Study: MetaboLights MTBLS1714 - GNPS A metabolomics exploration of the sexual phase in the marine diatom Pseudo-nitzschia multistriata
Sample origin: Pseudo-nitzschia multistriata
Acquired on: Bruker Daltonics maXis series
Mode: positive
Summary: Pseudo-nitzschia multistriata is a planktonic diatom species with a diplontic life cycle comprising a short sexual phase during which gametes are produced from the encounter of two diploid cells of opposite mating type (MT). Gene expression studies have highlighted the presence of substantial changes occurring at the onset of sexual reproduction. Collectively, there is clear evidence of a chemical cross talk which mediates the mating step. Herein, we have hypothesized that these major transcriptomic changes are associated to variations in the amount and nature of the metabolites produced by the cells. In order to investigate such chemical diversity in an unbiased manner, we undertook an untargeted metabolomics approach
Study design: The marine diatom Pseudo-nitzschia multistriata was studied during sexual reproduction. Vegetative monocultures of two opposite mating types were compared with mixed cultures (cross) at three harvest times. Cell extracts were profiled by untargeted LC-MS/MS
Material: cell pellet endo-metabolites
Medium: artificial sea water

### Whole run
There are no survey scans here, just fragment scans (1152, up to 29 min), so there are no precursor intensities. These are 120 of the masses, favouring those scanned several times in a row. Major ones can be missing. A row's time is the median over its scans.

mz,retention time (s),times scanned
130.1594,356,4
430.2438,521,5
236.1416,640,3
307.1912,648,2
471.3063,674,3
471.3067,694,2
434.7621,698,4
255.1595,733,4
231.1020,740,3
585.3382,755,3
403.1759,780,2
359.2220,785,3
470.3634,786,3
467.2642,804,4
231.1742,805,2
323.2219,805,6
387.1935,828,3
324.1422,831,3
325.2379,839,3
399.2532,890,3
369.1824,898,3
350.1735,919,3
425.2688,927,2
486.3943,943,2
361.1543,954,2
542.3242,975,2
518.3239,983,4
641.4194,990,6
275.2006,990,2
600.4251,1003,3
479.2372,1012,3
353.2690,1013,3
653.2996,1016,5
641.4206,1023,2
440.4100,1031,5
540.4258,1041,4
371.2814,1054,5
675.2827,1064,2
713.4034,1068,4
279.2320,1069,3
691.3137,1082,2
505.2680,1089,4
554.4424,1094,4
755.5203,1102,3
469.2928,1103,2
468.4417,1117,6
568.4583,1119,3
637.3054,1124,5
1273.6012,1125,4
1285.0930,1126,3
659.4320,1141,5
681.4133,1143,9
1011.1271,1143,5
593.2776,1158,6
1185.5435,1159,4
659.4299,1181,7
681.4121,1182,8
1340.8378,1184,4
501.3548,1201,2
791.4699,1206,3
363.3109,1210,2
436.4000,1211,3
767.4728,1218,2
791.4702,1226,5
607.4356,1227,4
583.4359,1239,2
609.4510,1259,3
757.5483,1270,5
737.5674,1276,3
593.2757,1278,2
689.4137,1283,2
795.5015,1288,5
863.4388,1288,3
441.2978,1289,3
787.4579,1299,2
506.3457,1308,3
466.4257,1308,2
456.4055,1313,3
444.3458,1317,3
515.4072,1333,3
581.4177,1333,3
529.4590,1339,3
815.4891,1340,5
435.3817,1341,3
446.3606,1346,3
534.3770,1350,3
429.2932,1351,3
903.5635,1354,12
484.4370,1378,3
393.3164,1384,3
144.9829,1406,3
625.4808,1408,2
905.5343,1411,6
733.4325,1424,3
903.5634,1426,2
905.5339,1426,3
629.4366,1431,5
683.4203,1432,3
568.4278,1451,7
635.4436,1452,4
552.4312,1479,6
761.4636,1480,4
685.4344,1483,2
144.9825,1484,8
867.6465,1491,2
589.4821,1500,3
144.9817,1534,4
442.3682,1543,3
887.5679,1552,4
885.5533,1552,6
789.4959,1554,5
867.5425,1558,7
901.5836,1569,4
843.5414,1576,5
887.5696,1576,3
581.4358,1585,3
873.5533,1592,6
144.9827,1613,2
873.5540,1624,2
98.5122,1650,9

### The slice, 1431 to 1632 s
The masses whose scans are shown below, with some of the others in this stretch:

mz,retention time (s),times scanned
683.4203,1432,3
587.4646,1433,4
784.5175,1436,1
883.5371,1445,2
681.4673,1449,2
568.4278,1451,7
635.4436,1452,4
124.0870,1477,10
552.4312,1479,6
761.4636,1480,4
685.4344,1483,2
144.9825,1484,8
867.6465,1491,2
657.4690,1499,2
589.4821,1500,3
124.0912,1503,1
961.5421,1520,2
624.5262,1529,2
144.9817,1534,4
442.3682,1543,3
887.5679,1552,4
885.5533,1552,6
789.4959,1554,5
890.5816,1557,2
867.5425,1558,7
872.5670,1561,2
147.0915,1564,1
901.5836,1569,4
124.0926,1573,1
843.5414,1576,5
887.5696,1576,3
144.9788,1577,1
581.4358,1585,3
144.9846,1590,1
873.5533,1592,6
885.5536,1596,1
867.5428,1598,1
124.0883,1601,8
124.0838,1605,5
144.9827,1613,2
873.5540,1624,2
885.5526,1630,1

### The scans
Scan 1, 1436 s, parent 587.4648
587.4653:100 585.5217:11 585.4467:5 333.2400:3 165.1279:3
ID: Ion formula C35H64NaO5+; adduct and structure open. This scan alone may not settle the call.

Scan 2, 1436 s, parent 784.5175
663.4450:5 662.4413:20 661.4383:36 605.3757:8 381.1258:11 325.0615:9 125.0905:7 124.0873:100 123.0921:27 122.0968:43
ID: Low-mass fragments fit 124.0873 C6H10N3+, 123.0921 C7H11N2+, 122.0968 C8H12N+.

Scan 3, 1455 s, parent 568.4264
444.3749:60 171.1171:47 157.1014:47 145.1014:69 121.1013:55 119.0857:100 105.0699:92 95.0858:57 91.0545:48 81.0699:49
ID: Low-mass fragments fit 171.1171 C13H15+, 157.1014 C12H13+, 145.1014 C11H13+, 121.1013 C9H13+, 119.0857 C9H11+, 105.0699 C8H9+, 95.0858 C7H11+, 91.0545 C7H7+, 81.0699 C6H9+. Candidate ion formulas, none certain: C38H54N3O+, score 0.28.

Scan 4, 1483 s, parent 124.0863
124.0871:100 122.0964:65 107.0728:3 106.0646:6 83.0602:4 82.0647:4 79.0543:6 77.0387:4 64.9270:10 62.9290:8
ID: Low-mass fragments fit 83.0602 C4H7N2+, 82.0647 C5H8N+, 79.0543 C6H7+, 77.0387 C6H5+.

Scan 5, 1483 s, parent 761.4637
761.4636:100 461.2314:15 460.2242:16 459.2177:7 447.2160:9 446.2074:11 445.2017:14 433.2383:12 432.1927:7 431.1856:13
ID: No confident match or formula.

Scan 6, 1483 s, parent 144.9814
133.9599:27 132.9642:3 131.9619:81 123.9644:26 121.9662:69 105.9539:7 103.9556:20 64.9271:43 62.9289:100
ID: Reads as inorganic or metal-containing ion.

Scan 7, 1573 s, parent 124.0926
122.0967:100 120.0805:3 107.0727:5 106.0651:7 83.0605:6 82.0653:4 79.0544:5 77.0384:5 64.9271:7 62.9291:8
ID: Not annotated.

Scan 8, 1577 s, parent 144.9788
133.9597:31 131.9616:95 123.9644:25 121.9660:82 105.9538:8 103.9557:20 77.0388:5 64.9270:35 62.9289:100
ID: Reads as inorganic or metal-containing ion.

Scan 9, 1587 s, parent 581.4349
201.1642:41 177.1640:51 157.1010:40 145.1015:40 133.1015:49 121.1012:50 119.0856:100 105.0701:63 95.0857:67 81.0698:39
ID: Tentative composition C41H57O2+.
Peaks: m/z 201.1642 C15H21+; m/z 177.1640 C13H21+; m/z 157.1010 C12H13+; m/z 145.1015 C11H13+; m/z 133.1015 C10H13+; m/z 121.1012 C9H13+; m/z 119.0856 C9H11+; m/z 105.0701 C8H9+; m/z 95.0857 C7H11+; m/z 81.0698 C6H9+

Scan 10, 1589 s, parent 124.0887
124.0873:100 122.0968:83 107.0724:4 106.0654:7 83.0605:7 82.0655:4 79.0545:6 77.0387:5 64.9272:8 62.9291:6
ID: Low-mass fragments fit 83.0605 C4H7N2+, 79.0545 C6H7+, 77.0387 C6H5+.

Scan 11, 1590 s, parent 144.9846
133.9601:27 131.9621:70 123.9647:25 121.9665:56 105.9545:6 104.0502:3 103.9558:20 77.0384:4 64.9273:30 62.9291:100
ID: Reads as inorganic or metal-containing ion.

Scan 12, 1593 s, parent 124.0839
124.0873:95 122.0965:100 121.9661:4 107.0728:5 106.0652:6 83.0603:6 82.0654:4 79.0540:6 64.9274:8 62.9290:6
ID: Unassigned.

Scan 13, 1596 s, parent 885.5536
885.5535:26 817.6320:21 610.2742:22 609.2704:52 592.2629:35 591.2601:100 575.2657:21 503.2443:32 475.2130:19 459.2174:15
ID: Ion C55H73N4O6+, likely [M+H]+ of C55H72N4O6; structure open. Likely class: Tetrapyrroles and derivatives.
Peaks: m/z 885.5535 C55H73N4O6+ (precursor); m/z 609.2704 C35H37N4O6+; m/z 591.2601 C35H35N4O5+; m/z 575.2657 C35H35N4O4+

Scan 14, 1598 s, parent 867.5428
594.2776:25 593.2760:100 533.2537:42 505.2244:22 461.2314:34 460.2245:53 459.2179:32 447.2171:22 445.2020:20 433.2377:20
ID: Elutes with scan 13, and together they fit one molecule, C55H72N4O6, as [M+H]+ there and [M+H-H2O]+ here. So this ion is probably C55H71N4O5+.
Peaks: m/z 593.2760 C35H37N4O5+; m/z 533.2537 C33H33N4O3+; m/z 505.2244 C31H29N4O3+; m/z 460.2245 C27H30N3O4+

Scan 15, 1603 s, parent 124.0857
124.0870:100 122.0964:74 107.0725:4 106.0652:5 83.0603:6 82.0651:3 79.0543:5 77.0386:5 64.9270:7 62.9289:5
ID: Low-mass fragments fit 83.0603 C4H7N2+, 79.0543 C6H7+, 77.0386 C6H5+.

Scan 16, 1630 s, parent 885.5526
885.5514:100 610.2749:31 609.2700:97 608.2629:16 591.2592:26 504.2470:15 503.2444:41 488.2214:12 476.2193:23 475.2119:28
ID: Tentative composition C55H73N4O6+. Likely class: Tetrapyrroles and derivatives.
Peaks: m/z 885.5514 C55H73N4O6+ (precursor); m/z 609.2700 C35H37N4O6+; m/z 608.2629 C35H36N4O6+•; m/z 591.2592 C35H35N4O5+; m/z 476.2193 C27H30N3O5+
Candidates for C55H72N4O6 [M+H]+, with the chance of each: CC=C1c2cc3[nH]c4c(c5nc(cc6[nH]c(cc(n2)C1C)c(C(C)=O)c6C)C(C)C5CCC(=O)OCC=C(C)CCCC(C)CCCC(C)CCC=C(C)C)C(C(=O)OC)=C(O)c4c3C (0.44); other (0.56)

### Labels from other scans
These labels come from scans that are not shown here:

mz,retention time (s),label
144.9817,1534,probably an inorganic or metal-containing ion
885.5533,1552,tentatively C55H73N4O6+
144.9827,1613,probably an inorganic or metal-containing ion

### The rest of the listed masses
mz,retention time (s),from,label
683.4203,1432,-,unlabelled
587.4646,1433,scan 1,probably C35H64NaO5+
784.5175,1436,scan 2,unlabelled
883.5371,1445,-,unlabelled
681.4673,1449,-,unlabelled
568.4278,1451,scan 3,unlabelled
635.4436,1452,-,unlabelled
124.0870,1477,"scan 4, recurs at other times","unlabelled (perhaps background, or a peak's tail)"
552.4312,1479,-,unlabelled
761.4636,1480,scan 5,unlabelled
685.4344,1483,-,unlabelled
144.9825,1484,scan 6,probably an inorganic or metal-containing ion
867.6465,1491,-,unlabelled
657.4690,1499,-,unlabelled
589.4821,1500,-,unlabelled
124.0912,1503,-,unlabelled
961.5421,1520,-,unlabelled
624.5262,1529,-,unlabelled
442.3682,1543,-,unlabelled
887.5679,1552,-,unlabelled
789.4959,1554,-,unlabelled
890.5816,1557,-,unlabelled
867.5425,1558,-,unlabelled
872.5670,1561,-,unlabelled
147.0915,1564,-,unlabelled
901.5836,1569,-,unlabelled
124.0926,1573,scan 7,unlabelled
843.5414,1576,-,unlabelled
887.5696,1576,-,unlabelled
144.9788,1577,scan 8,probably an inorganic or metal-containing ion
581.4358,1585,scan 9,tentatively C41H57O2+
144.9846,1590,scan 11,probably an inorganic or metal-containing ion
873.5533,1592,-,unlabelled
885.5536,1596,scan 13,probably C55H72N4O6 [M+H]+
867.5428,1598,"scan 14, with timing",probably [M+H-H2O]+ of the molecule that gives 885.5536 (C55H72N4O6)
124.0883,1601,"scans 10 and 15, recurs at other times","unlabelled (perhaps background, or a peak's tail)"
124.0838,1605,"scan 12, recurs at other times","unlabelled (perhaps background, or a peak's tail)"
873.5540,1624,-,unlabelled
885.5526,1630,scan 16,tentatively C55H73N4O6+

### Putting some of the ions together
- At 1596 s, 2 masses probably come from one molecule, C55H72N4O6: 885.5536 [M+H]+ and 867.5428 [M+H-H2O]+.